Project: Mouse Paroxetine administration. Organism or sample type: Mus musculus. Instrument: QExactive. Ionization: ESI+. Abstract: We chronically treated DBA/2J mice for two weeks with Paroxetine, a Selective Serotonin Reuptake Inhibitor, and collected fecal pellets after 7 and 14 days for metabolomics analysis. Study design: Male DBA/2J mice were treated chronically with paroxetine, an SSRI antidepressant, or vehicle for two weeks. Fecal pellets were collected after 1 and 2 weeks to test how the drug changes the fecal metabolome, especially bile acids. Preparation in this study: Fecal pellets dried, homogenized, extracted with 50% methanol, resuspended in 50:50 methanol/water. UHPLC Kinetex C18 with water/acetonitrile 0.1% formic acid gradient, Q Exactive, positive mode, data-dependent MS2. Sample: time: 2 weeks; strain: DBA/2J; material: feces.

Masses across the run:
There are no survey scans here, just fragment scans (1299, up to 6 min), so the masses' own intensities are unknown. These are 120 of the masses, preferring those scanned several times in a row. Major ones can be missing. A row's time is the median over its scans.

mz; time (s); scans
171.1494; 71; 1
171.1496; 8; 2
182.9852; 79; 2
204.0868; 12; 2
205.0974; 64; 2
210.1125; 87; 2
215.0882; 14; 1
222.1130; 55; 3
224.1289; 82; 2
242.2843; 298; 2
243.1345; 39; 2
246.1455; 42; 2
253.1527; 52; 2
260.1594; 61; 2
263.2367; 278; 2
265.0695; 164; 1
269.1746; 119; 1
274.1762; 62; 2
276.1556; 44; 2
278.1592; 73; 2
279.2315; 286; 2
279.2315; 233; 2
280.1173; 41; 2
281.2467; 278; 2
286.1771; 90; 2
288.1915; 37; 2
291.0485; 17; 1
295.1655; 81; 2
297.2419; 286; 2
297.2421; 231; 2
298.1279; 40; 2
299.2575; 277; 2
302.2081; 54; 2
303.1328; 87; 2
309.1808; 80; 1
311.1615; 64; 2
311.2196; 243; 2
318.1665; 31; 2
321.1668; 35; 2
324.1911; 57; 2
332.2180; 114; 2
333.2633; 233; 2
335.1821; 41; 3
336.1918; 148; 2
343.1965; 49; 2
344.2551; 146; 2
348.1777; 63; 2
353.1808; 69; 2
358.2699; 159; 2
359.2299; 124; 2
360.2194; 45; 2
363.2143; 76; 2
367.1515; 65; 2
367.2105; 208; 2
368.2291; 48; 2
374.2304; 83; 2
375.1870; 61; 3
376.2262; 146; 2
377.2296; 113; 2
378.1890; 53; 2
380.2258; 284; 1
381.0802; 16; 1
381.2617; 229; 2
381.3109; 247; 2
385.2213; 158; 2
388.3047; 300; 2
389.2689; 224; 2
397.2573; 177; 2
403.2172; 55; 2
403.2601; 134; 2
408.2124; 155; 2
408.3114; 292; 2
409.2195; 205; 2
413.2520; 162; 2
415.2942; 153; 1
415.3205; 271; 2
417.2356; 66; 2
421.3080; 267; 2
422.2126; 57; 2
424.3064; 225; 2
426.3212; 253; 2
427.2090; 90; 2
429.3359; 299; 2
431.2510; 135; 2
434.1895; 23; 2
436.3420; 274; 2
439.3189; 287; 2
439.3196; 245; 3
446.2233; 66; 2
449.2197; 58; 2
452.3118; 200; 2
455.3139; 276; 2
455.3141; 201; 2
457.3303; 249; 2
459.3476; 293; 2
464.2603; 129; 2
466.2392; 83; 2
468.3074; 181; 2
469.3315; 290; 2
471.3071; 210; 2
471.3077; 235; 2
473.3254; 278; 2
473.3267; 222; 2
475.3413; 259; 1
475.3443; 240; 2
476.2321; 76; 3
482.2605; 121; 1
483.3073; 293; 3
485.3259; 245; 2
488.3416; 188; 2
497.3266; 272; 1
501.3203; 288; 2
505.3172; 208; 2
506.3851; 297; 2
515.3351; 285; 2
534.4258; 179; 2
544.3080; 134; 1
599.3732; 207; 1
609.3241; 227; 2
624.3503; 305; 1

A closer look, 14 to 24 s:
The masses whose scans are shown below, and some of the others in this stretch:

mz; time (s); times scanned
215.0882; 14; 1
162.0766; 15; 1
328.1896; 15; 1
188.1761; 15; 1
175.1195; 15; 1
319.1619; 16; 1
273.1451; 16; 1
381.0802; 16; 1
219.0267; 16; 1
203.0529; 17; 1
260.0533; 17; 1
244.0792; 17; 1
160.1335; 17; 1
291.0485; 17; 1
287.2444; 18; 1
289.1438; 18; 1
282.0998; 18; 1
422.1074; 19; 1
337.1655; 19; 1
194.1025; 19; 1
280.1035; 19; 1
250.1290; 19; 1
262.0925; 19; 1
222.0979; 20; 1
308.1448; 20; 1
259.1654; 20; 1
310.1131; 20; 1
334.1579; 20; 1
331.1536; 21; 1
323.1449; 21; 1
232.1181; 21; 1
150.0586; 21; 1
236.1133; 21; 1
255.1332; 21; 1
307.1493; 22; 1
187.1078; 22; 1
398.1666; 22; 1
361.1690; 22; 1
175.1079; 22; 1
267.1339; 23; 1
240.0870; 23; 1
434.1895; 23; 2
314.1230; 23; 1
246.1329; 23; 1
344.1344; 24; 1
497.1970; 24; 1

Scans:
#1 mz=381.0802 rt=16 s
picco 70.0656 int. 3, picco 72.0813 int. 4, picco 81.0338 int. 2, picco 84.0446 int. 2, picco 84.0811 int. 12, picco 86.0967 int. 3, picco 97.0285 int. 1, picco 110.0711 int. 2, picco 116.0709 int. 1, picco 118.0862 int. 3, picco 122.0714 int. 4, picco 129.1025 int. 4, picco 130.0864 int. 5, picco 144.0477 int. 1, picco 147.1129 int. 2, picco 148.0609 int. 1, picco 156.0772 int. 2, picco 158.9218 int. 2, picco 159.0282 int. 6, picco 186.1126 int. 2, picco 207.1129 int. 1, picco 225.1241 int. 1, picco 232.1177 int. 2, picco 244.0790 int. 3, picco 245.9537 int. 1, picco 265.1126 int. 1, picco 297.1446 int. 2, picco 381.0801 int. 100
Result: Fragments with one fitting formula: 147.1129 C6H15N2O2+, 118.0862 C5H12NO2+, 116.0709 C5H10NO2+, 86.0967 C5H12N+, 84.0811 C5H10N+, 84.0446 C4H6NO+, 72.0813 C4H10N+, 70.0656 C4H8N+. Formula candidates: C11H18N4O9P+ 0.20. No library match.

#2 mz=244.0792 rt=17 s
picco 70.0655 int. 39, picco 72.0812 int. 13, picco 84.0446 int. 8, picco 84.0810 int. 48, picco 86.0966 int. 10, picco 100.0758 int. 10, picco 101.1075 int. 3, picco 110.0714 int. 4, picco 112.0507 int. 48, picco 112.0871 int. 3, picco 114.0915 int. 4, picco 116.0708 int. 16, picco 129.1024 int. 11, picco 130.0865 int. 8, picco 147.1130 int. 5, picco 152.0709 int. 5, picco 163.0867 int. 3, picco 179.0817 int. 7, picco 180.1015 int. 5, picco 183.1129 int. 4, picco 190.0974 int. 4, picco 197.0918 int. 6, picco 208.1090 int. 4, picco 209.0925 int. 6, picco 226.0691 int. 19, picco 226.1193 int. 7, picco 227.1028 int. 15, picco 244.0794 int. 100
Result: C8H15NNaO6+; most likely C8H15NO6 as [M+Na]+. No structure assigned. Class: Organooxygen compounds.
Possible structures for C8H15NO6 [M+Na]+ (probability):
  N-acetylglucosamine, CC(=O)NC1C(O)OC(CO)C(O)C1O: 0.25
  CN(C=O)C1C(O)OC(CO)C(O)C1O: 0.14
  N-Acetyl-D-Mannosamine, CC(=O)NC(C=O)C(O)C(O)C(O)CO: 0.09
  something else: 0.52
Annotated peaks:
  70.0655 C4H8N+
  72.0812 C4H10N+
  84.0446 C4H6NO+
  84.0810 C5H10N+
  86.0966 C5H12N+
  100.0758 C5H10NO+
  114.0915 C6H12NO+
  116.0708 C5H10NO2+
  152.0709 C8H10NO2+
  226.0691 C8H13NNaO5+ (loss of H2O)
  244.0794 C8H15NNaO6+ precursor

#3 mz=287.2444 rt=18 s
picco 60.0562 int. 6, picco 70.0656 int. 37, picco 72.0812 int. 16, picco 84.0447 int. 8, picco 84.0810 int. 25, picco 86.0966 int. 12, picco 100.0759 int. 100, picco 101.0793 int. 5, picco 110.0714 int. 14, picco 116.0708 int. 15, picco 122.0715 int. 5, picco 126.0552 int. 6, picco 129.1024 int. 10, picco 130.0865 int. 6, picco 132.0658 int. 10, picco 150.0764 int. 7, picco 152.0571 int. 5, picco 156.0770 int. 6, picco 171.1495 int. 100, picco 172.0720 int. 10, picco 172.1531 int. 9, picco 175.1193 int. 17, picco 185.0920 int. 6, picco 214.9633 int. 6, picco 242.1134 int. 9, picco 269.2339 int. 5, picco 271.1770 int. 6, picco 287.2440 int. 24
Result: Tentatively N1,N12-Diacetylspermine, CC(=O)NCCCNCCCCNCCCNC(C)=O (C14H30N4O2, [M+H]+). Class: Carboximidic acids and derivatives.
Possible structures for C14H30N4O2 [M+H]+ (probability):
  N1,N12-Diacetylspermine, CC(=O)NCCCNCCCCNCCCNC(C)=O: 0.68
  something else: 0.32
Annotated peaks:
  70.0656 C4H8N+
  72.0812 C4H10N+
  84.0447 C4H6NO+
  84.0810 C5H10N+
  86.0966 C5H12N+
  100.0759 C5H10NO+
  110.0714 C5H8N3+
  116.0708 C5H10NO2+
  122.0715 C6H8N3+
  126.0552 C6H8NO2+
  156.0770 C6H10N3O2+
  171.1495 C9H19N2O+
  175.1193 C6H15N4O2+
  269.2339 C14H29N4O+ (loss of H2O)
  287.2440 C14H31N4O2+ precursor

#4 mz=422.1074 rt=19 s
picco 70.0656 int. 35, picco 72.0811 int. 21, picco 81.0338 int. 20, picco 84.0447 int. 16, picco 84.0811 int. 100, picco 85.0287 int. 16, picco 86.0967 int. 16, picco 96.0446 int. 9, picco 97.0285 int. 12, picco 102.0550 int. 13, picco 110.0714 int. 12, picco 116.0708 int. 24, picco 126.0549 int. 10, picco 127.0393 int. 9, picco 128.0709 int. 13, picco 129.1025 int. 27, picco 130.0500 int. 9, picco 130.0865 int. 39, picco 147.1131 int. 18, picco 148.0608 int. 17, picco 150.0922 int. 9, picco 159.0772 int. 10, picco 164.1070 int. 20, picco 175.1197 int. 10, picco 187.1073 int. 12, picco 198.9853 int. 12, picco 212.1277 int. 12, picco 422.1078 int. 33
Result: Fragments with one fitting formula: 150.0922 C9H12NO+, 130.0500 C5H8NO3+, 116.0708 C5H10NO2+, 102.0550 C4H8NO2+, 86.0967 C5H12N+, 85.0287 C4H5O2+, 84.0811 C5H10N+, 84.0447 C4H6NO+, 72.0811 C4H10N+, 70.0656 C4H8N+. Formula: undetermined. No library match.

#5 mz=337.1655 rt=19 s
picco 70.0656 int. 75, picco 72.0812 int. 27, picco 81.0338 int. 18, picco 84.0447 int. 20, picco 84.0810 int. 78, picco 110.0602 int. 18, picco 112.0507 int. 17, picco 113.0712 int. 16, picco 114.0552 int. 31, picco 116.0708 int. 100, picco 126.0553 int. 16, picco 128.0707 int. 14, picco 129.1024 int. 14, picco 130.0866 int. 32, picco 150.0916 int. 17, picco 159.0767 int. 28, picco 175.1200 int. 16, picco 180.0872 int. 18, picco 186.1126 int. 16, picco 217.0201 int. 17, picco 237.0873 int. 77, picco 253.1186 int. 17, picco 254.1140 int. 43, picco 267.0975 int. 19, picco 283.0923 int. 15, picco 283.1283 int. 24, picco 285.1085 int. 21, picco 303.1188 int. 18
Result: Fragments with one fitting formula: 116.0708 C5H10NO2+, 114.0552 C5H8NO2+, 113.0712 C5H9N2O+, 84.0810 C5H10N+, 84.0447 C4H6NO+, 72.0812 C4H10N+, 70.0656 C4H8N+. Formula: undetermined. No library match.

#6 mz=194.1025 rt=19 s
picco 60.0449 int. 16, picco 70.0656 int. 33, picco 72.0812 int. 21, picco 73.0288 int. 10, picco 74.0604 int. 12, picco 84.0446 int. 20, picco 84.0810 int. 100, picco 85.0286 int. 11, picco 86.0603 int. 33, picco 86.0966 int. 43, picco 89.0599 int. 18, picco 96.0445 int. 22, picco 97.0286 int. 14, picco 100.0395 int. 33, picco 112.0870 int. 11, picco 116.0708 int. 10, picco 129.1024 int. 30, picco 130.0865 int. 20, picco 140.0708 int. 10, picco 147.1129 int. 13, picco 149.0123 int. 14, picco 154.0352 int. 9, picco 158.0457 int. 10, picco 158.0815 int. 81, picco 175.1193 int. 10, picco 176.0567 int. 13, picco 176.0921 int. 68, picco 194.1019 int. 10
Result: C7H16NO5+; most likely C7H15NO5 as [M+H]+. No structure assigned.
Possible structures for C7H15NO5 [M+H]+ (probability):
  6-amino-2,3,4,5-tetrahydroxyheptanal, CC(N)C(O)C(O)C(O)C(O)C=O: 0.05
  2-amino-3,4,5,6-tetrahydroxyheptanal, CC(O)C(O)C(O)C(O)C(N)C=O: 0.04
  N-Methylglucosamine, CNC(C=O)C(O)C(O)C(O)CO: 0.04
  3-amino-6-[(1R)-1-hydroxyethyl]oxane-2,4,5-triol, CC(O)C1OC(O)C(N)C(O)C1O: 0.03
  something else: 0.84
Annotated peaks:
  60.0449 C2H6NO+
  70.0656 C4H8N+
  72.0812 C4H10N+
  73.0288 C3H5O2+
  74.0604 C3H8NO+
  84.0446 C4H6NO+
  84.0810 C5H10N+
  85.0286 C4H5O2+
  86.0603 C4H8NO+
  86.0966 C5H12N+
  89.0599 C4H9O2+
  96.0445 C5H6NO+
  97.0286 C5H5O2+
  100.0395 C4H6NO2+
  116.0708 C5H10NO2+ (loss of C2H6O3)
  140.0708 C7H10NO2+ (loss of 3 H2O)
  158.0815 C7H12NO3+ (loss of 2 H2O)
  176.0921 C7H14NO4+ (loss of H2O)
  194.1019 C7H16NO5+ precursor

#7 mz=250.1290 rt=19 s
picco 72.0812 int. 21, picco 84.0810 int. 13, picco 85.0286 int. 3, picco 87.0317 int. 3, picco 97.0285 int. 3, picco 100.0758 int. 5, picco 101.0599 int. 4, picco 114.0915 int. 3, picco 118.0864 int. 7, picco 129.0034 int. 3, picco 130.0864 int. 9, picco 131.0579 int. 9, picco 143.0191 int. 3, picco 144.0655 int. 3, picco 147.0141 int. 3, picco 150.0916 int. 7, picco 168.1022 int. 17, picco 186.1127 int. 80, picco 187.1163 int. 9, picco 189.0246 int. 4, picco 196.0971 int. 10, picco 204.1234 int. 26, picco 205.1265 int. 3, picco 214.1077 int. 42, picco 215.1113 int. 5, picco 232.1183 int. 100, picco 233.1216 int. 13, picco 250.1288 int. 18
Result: C10H20NO6+; most likely C10H19NO6 as [M+H]+. No structure assigned.
Possible structures for C10H19NO6 [M+H]+ (probability):
  CC(C)C(NCC1(O)OCC(O)C1O)C(=O)O (in silico): 0.14
  CC(C)C(NCC(=O)C(O)C(O)CO)C(=O)O: 0.13
  O=C(O)CCCCNCC1(O)OCC(O)C1O: 0.04
  something else: 0.69
Annotated peaks:
  72.0812 C4H10N+
  84.0810 C5H10N+
  100.0758 C5H10NO+
  118.0864 C5H12NO2+
  150.0916 C9H12NO+
  168.1022 C9H14NO2+
  186.1127 C9H16NO3+ (loss of CH2O2 + H2O)
  196.0971 C10H14NO3+ (loss of 3 H2O)
  204.1234 C9H18NO4+ (loss of CH2O2)
  214.1077 C10H16NO4+ (loss of 2 H2O)
  232.1183 C10H18NO5+ (loss of H2O)
  250.1288 C10H20NO6+ precursor

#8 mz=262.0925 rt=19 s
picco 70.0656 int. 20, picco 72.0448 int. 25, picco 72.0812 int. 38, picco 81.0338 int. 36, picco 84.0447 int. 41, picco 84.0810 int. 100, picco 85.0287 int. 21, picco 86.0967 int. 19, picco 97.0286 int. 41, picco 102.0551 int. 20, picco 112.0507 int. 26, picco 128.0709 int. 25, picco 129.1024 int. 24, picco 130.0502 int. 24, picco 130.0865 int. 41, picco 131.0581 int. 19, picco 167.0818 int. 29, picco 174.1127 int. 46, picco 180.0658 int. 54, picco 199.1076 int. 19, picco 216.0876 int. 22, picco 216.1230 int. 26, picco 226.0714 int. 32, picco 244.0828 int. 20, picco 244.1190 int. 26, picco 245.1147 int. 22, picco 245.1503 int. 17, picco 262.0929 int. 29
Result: C10H16NO7+; most likely C10H15NO7 as [M+H]+. No structure assigned.
Annotated peaks:
  70.0656 C4H8N+
  72.0448 C3H6NO+
  72.0812 C4H10N+
  81.0338 C5H5O+
  84.0447 C4H6NO+
  84.0810 C5H10N+
  85.0287 C4H5O2+
  86.0967 C5H12N+
  97.0286 C5H5O2+
  102.0551 C4H8NO2+
  128.0709 C6H10NO2+
  130.0502 C5H8NO3+
  174.1127 C8H16NO3+ (loss of C2O4)
  180.0658 C9H10NO3+
  216.0876 C9H14NO5+ (loss of CH2O2)
  226.0714 C10H12NO5+ (loss of 2 H2O)
  244.0828 C10H14NO6+ (loss of H2O)
  262.0929 C10H16NO7+ precursor

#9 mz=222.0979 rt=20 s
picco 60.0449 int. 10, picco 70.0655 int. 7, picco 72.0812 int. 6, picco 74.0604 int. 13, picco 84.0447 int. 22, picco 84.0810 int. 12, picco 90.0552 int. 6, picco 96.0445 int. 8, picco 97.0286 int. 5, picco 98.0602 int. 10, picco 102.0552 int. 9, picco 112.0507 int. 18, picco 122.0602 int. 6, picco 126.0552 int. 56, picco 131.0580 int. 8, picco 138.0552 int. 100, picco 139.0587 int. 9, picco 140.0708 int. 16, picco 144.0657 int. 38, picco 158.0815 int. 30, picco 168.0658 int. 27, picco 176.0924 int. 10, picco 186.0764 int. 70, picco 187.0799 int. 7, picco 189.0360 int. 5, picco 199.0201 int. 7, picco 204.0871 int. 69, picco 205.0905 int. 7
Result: Appears at about the same time as scan 2, and the two masses fit one molecule, C8H15NO6, as [M+Na]+ there and [M+H]+ here. The ion is then C8H16NO6+.
Possible structures for C8H15NO6 [M+H]+ (probability):
  N-Acetyl-D-Mannosamine, CC(=O)NC(C=O)C(O)C(O)C(O)CO: 0.11
  N-acetylglucosamine, CC(=O)NC1C(O)OC(CO)C(O)C1O: 0.10
  CN(C=O)C1C(O)OC(CO)C(O)C1O: 0.04
  something else: 0.75
Annotated peaks:
  60.0449 C2H6NO+
  70.0655 C4H8N+
  72.0812 C4H10N+
  74.0604 C3H8NO+
  84.0447 C4H6NO+
  84.0810 C5H10N+
  90.0552 C3H8NO2+
  96.0445 C5H6NO+
  97.0286 C5H5O2+
  98.0602 C5H8NO+
  102.0552 C4H8NO2+
  122.0602 C7H8NO+
  126.0552 C6H8NO2+
  138.0552 C7H8NO2+
  140.0708 C7H10NO2+
  144.0657 C6H10NO3+ (loss of C2H6O3)
  158.0815 C7H12NO3+ (loss of CH2O2 + H2O)
  168.0658 C8H10NO3+ (loss of 3 H2O)
  176.0924 C7H14NO4+ (loss of CH2O2)
  186.0764 C8H12NO4+ (loss of 2 H2O)
  204.0871 C8H14NO5+ (loss of H2O)

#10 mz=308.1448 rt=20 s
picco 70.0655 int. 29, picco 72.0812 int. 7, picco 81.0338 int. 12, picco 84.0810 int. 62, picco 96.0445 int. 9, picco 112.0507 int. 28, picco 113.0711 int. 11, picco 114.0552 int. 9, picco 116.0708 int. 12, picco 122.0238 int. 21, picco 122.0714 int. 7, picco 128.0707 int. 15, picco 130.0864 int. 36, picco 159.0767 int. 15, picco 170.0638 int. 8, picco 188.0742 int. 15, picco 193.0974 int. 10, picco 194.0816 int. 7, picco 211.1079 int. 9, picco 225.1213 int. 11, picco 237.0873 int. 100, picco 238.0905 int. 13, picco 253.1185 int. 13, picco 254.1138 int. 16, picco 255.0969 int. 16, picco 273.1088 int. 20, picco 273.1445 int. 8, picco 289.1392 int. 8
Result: Precursor loses H2O + NH3 to 273.1088, 3 H2O to 254.1138. Fragments with one fitting formula: 116.0708 C5H10NO2+, 114.0552 C5H8NO2+, 113.0711 C5H9N2O+, 84.0810 C5H10N+, 72.0812 C4H10N+, 70.0655 C4H8N+. Formula: undetermined. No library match.

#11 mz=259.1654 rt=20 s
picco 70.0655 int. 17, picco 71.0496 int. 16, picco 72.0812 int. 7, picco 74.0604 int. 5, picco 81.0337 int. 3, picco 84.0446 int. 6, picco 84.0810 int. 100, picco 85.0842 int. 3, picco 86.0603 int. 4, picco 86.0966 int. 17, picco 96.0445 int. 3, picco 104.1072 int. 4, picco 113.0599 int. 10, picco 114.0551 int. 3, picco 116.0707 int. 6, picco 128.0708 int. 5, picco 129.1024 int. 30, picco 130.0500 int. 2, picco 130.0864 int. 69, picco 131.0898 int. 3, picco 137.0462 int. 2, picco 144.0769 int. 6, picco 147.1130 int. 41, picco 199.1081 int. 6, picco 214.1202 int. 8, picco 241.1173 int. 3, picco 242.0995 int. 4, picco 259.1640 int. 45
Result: Ion formula C12H23N2O4+; adduct and structure open. Class: Carboxylic acids and derivatives.
Annotated peaks:
  70.0655 C4H8N+
  71.0496 C4H7O+
  72.0812 C4H10N+
  74.0604 C3H8NO+
  84.0446 C4H6NO+
  84.0810 C5H10N+
  86.0966 C5H12N+
  113.0599 C6H9O2+
  116.0707 C5H10NO2+
  128.0708 C6H10NO2+
  147.1130 C6H15N2O2+
  199.1081 C9H15N2O3+ (loss of C3H8O)
  259.1640 C12H23N2O4+ precursor

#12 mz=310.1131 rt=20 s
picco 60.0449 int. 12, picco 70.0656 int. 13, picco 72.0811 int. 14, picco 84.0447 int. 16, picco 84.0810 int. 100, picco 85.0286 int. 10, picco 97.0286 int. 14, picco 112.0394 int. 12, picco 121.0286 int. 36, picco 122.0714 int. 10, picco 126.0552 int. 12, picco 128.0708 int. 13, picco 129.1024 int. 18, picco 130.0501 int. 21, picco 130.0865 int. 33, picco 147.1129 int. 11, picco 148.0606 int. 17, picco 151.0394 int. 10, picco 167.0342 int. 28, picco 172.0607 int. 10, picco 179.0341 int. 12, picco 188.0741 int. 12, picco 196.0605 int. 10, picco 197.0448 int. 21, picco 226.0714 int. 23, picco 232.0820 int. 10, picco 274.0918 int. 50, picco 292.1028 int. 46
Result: [M+H]+ of C11H19NO9; a weak lead is N-acetylneuraminate, CC(=O)NC1C(O)CC(O)(C(=O)O)OC1C(O)C(O)CO or something close to it.
Possible structures for C11H19NO9 [M+H]+ (probability):
  N-acetylneuraminate, CC(=O)NC1C(O)CC(O)(C(=O)O)OC1C(O)C(O)CO: 0.18
  Aceneuramic acid, CC(=O)NC(C(O)CC(=O)C(=O)O)C(O)C(O)C(O)CO: 0.16
  CC(=O)NC1C(C(=O)O)OC(C(O)C(O)CO)C(O)C1O: 0.06
  CC(=O)NC(C(O)C(O)CO)C1OC(O)(C(=O)O)CC1O: 0.04
  CC(=O)NC1C(O)CC2(OC1C(O)C(O)CO)OC2(O)O: 0.04
  something else: 0.52
Annotated peaks:
  60.0449 C2H6NO+
  70.0656 C4H8N+
  72.0811 C4H10N+
  84.0447 C4H6NO+
  84.0810 C5H10N+
  85.0286 C4H5O2+
  97.0286 C5H5O2+
  112.0394 C5H6NO2+
  121.0286 C7H5O2+
  126.0552 C6H8NO2+
  128.0708 C6H10NO2+
  130.0501 C5H8NO3+
  148.0606 C5H10NO4+
  151.0394 C8H7O3+
  167.0342 C8H7O4+
  172.0607 C7H10NO4+
  179.0341 C9H7O4+
  196.0605 C9H10NO4+
  197.0448 C9H9O5+
  226.0714 C10H12NO5+
  232.0820 C9H14NO6+ (loss of C2H6O3)
  274.0918 C11H16NO7+ (loss of 2 H2O)
  292.1028 C11H18NO8+ (loss of H2O)

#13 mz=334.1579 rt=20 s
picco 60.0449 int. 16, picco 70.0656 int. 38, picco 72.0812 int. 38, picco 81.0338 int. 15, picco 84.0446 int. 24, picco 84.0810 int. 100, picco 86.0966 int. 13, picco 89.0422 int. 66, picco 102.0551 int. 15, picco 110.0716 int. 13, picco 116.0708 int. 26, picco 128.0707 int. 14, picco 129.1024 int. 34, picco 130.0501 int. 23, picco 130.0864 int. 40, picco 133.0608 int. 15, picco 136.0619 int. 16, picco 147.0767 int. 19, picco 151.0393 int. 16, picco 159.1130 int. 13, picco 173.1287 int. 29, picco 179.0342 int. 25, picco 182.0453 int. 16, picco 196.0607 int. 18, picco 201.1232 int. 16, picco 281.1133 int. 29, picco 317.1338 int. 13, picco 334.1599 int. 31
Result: Fragments with one fitting formula: 130.0501 C5H8NO3+, 116.0708 C5H10NO2+, 102.0551 C4H8NO2+, 86.0966 C5H12N+, 84.0810 C5H10N+, 84.0446 C4H6NO+, 72.0812 C4H10N+, 70.0656 C4H8N+, 60.0449 C2H6NO+. Formula: undetermined. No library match.

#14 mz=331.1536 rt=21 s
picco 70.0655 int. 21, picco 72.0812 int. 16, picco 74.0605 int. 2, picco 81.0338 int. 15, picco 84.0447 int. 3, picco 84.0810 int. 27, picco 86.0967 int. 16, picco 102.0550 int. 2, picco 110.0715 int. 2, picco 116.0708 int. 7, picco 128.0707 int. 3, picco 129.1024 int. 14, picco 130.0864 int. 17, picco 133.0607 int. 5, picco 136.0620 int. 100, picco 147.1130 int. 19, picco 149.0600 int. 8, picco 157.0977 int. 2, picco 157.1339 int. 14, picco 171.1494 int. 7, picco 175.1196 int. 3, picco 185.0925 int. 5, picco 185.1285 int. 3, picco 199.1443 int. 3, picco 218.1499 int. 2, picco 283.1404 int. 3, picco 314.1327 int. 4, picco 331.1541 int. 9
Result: Fragments with one fitting formula: 116.0708 C5H10NO2+, 86.0967 C5H12N+, 84.0810 C5H10N+, 72.0812 C4H10N+, 70.0655 C4H8N+. Formula: undetermined. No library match.

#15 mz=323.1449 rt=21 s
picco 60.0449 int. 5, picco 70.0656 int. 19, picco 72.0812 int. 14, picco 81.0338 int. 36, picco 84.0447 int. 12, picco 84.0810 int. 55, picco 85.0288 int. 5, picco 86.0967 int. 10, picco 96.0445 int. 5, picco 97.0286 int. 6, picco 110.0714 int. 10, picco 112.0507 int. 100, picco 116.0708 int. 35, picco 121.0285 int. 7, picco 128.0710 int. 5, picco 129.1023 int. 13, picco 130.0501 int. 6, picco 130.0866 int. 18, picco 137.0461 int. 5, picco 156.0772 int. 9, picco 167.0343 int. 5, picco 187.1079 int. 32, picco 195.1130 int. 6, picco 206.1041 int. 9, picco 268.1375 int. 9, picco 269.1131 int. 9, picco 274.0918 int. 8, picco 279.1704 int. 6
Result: Fragments with one fitting formula: 130.0501 C5H8NO3+, 116.0708 C5H10NO2+, 86.0967 C5H12N+, 85.0288 C4H5O2+, 84.0810 C5H10N+, 84.0447 C4H6NO+, 72.0812 C4H10N+, 70.0656 C4H8N+. Formula: undetermined. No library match.

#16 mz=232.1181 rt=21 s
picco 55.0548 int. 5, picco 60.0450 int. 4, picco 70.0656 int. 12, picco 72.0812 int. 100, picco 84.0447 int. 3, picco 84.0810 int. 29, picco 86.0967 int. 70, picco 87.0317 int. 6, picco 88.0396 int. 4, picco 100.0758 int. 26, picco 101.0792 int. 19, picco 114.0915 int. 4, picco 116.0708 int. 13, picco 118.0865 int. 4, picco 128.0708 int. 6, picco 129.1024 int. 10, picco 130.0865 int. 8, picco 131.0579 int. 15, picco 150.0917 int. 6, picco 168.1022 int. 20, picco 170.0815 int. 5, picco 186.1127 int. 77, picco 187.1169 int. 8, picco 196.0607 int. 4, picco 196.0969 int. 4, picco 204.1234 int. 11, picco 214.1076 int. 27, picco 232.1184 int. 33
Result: Elutes with scan 7, and the two masses fit one molecule, C10H19NO6, as [M+H]+ there and [M+H-H2O]+ here. So this ion is probably C10H18NO5+.
Annotated peaks:
  55.0548 C4H7+
  70.0656 C4H8N+
  72.0812 C4H10N+
  84.0810 C5H10N+
  86.0967 C5H12N+
  88.0396 C3H6NO2+
  100.0758 C5H10NO+
  114.0915 C6H12NO+
  116.0708 C5H10NO2+
  128.0708 C6H10NO2+
  150.0917 C9H12NO+
  168.1022 C9H14NO2+ (loss of CH2O2 + H2O)
  170.0815 C8H12NO3+ (loss of C2H6O2)
  186.1127 C9H16NO3+ (loss of CH2O2)
  196.0969 C10H14NO3+ (loss of 2 H2O)
  204.1234 C9H18NO4+ (loss of CO)
  214.1076 C10H16NO4+ (loss of H2O)
  232.1184 C10H18NO5+ precursor

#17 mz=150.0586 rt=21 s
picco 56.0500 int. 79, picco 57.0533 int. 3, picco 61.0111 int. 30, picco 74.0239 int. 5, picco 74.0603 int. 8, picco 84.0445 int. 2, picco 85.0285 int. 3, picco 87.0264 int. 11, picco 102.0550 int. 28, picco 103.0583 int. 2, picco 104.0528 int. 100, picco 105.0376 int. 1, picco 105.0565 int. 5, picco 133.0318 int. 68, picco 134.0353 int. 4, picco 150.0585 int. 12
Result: [M+H]+, C5H11NO2S, O=C(O)C(N)CCSC, Methionine [level 2].
Annotated peaks:
  56.0500 C3H6N+ (loss of C2H6O2S)
  61.0111 C2H5S+ (loss of C3H7NO2)
  74.0239 C2H4NO2+ (loss of C3H8S)
  74.0603 C3H8NO+ (loss of C2H4OS)
  84.0445 C4H6NO+
  85.0285 C4H5O2+
  87.0264 C4H7S+ (loss of CH5NO2)
  102.0550 C4H8NO2+ (loss of CH4S)
  104.0528 C4H10NS+ (loss of CH2O2)
  105.0376 C4H9OS+ (loss of CH3NO)
  133.0318 C5H9O2S+ (loss of NH3)
  150.0585 C5H12NO2S+ precursor

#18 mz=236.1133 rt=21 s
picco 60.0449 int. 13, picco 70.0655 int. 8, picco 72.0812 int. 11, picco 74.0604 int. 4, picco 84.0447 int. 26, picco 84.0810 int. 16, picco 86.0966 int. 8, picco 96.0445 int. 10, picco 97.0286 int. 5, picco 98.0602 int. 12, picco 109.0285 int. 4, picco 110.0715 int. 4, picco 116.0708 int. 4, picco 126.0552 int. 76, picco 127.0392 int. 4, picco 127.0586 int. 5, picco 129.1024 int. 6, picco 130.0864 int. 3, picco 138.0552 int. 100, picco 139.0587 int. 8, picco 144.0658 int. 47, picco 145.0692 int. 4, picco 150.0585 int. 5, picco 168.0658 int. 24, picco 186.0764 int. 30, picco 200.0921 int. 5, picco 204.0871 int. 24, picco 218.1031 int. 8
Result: [M+H]+ of C9H17NO6; probably Methyl 2-acetamido-2-deoxy-glucopyranoside, COC1OC(CO)C(O)C(O)C1NC(C)=O or a near isomer. Class: Organooxygen compounds.
Possible structures for C9H17NO6 [M+H]+ (probability):
  Methyl 2-acetamido-2-deoxy-glucopyranoside, COC1OC(CO)C(O)C(O)C1NC(C)=O: 0.29
  COC1OC(CO)C(O)C(NC(C)=O)C1O: 0.04
  COC1OC(C(O)CO)C(O)C1NC(C)=O: 0.03
  something else: 0.64
Annotated peaks:
  60.0449 C2H6NO+
  70.0655 C4H8N+
  72.0812 C4H10N+
  84.0447 C4H6NO+
  84.0810 C5H10N+
  86.0966 C5H12N+
  96.0445 C5H6NO+
  97.0286 C5H5O2+
  98.0602 C5H8NO+
  126.0552 C6H8NO2+
  127.0392 C6H7O3+
  138.0552 C7H8NO2+
  144.0658 C6H10NO3+ (loss of C3H8O3)
  168.0658 C8H10NO3+
  186.0764 C8H12NO4+
  200.0921 C9H14NO4+ (loss of 2 H2O)
  204.0871 C8H14NO5+ (loss of CH4O)
  218.1031 C9H16NO5+ (loss of H2O)

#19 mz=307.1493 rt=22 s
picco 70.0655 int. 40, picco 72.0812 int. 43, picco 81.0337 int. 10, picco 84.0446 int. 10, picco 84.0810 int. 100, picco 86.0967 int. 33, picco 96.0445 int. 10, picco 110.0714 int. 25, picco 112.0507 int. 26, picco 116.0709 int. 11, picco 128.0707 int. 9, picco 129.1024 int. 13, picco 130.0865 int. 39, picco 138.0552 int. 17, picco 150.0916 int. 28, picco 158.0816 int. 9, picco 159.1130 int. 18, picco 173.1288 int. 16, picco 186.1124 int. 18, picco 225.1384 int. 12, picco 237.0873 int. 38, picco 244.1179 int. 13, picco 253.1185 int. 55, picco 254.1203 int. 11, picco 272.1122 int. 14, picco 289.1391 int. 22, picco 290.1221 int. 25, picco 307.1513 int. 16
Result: C12H23N2O7+; most likely C12H22N2O7 as [M+H]+. No structure assigned. This scan alone may not settle the call.
Annotated peaks:
  70.0655 C4H8N+
  72.0812 C4H10N+
  81.0337 C5H5O+
  84.0446 C4H6NO+
  84.0810 C5H10N+
  86.0967 C5H12N+
  96.0445 C5H6NO+
  116.0709 C5H10NO2+
  128.0707 C6H10NO2+
  138.0552 C7H8NO2+
  150.0916 C9H12NO+
  158.0816 C7H12NO3+
  159.1130 C7H15N2O2+
  173.1288 C8H17N2O2+
  186.1124 C9H16NO3+
  237.0873 C11H13N2O4+
  244.1179 C11H18NO5+ (loss of CH5NO2)
  253.1185 C12H17N2O4+ (loss of 3 H2O)
  272.1122 C12H18NO6+ (loss of H2O + NH3)
  289.1391 C12H21N2O6+ (loss of H2O)
  290.1221 C12H20NO7+ (loss of NH3)
  307.1513 C12H23N2O7+ precursor

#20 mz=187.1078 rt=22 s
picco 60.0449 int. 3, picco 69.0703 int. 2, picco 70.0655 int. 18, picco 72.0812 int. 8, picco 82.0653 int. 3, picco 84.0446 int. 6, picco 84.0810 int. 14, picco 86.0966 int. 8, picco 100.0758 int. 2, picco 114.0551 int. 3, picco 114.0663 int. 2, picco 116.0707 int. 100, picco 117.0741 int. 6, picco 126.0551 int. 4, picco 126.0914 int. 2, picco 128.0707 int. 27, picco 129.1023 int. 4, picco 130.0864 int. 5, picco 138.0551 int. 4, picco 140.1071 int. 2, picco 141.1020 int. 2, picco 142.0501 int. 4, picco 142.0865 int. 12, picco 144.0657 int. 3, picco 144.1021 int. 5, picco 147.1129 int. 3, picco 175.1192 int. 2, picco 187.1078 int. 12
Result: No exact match. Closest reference: H-thr-pro-oh, CC(O)C(N)C(=O)N1CCCC1C(=O)O ([M+H]+ 217.1183), shifted by -30.0106 (-CH2O). Ion C8H15N2O3+, neutral C8H14N2O3. The scaffold is a hypothesis.
Annotated peaks:
  60.0449 C2H6NO+
  70.0655 C4H8N+
  72.0812 C4H10N+
  84.0446 C4H6NO+
  84.0810 C5H10N+
  86.0966 C5H12N+
  100.0758 C5H10NO+ (loss of C3H5NO2)
  114.0551 C5H8NO2+ (loss of C3H7NO)
  116.0707 C5H10NO2+ (loss of C3H5NO)
  126.0551 C6H8NO2+ (loss of C2H7NO)
  126.0914 C7H12NO+ (loss of CH3NO2)
  128.0707 C6H10NO2+ (loss of C2H5NO)
  141.1020 C7H13N2O+ (loss of CH2O2)
  142.0501 C6H8NO3+ (loss of C2H7N)
  142.0865 C7H12NO2+ (loss of CH3NO)
  187.1078 C8H15N2O3+ precursor

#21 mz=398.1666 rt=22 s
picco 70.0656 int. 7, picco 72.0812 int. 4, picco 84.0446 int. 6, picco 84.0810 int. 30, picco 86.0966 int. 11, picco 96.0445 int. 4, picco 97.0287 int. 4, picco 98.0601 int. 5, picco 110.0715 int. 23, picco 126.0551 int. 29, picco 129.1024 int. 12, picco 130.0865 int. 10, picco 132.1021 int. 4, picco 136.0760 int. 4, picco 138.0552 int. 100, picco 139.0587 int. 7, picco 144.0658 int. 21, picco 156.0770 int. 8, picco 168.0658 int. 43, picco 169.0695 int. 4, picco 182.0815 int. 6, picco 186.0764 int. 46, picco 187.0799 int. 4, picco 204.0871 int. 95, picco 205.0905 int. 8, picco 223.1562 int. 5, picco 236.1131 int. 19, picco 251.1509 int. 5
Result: C15H28NO11+; most likely C15H27NO11 as [M+H]+. No structure assigned. Class: Organooxygen compounds.
Possible structures for C15H27NO11 [M+H]+ (probability):
  COC1OC(CO)C(O)C(OC2OC(CO)C(O)C(O)C2O)C1NC(C)=O: 0.16
  beta-Galp-(1->4)-GlcpNAc-OMe, COC1OC(CO)C(OC2OC(CO)C(O)C(O)C2O)C(O)C1NC(C)=O: 0.08
  something else: 0.76
Annotated peaks:
  70.0656 C4H8N+
  72.0812 C4H10N+
  84.0446 C4H6NO+
  84.0810 C5H10N+
  86.0966 C5H12N+
  96.0445 C5H6NO+
  97.0287 C5H5O2+
  98.0601 C5H8NO+
  126.0551 C6H8NO2+
  132.1021 C6H14NO2+
  136.0760 C8H10NO+
  138.0552 C7H8NO2+
  144.0658 C6H10NO3+
  168.0658 C8H10NO3+
  182.0815 C9H12NO3+
  186.0764 C8H12NO4+
  204.0871 C8H14NO5+
  236.1131 C9H18NO6+
  251.1509 C11H23O6+

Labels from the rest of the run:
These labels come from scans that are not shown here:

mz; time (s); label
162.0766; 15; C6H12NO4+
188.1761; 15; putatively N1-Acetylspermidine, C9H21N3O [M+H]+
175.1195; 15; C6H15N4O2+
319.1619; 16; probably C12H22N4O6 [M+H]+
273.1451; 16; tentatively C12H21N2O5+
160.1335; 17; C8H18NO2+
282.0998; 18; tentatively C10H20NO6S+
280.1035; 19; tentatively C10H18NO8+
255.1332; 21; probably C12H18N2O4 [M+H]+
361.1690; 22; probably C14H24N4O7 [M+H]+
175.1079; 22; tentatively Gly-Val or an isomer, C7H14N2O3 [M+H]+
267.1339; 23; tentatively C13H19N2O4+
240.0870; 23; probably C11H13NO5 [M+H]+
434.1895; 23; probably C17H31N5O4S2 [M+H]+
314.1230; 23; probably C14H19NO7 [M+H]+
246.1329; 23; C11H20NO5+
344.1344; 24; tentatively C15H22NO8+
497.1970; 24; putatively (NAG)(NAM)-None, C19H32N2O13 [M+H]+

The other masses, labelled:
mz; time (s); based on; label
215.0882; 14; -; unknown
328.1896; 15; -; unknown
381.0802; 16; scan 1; unknown
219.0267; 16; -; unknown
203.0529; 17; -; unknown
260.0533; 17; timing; probably [M+K]+ of the molecule that gives 222.0979 (C8H15NO6)
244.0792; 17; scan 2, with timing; probably [M+Na]+ of the molecule that gives 222.0979 (C8H15NO6)
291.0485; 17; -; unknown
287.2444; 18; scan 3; tentatively N1,N12-Diacetylspermine, C14H30N4O2 [M+H]+
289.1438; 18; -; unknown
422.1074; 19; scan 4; unknown
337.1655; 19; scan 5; unknown
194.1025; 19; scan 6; probably C7H15NO5 [M+H]+
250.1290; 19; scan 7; probably C10H19NO6 [M+H]+
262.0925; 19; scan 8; probably C10H15NO7 [M+H]+
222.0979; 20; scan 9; probably C8H15NO6 [M+H]+
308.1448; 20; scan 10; unknown
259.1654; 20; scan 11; C12H23N2O4+
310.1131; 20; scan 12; tentatively N-acetylneuraminate or an isomer, C11H19NO9 [M+H]+
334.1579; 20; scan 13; unknown
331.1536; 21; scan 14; unknown
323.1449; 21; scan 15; unknown
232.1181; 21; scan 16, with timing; probably [M+H-H2O]+ of the molecule that gives 250.1290 (C10H19NO6)
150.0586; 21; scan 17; putatively Methionine, C5H11NO2S [M+H]+
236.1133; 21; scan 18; likely Methyl 2-acetamido-2-deoxy-glucopyranoside or an isomer, C9H17NO6 [M+H]+
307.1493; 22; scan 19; probably C12H22N2O7 [M+H]+
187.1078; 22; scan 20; probably C8H14N2O3 [M+H]+
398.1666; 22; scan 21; probably C15H27NO11 [M+H]+

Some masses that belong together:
- At 19 s, 2 masses probably come from one molecule, C10H19NO6: 250.1290 [M+H]+ and 232.1181 [M+H-H2O]+.
- At 20 s, 3 masses probably come from one molecule, C8H15NO6: 222.0979 [M+H]+, 244.0792 [M+Na]+ and 260.0533 [M+K]+.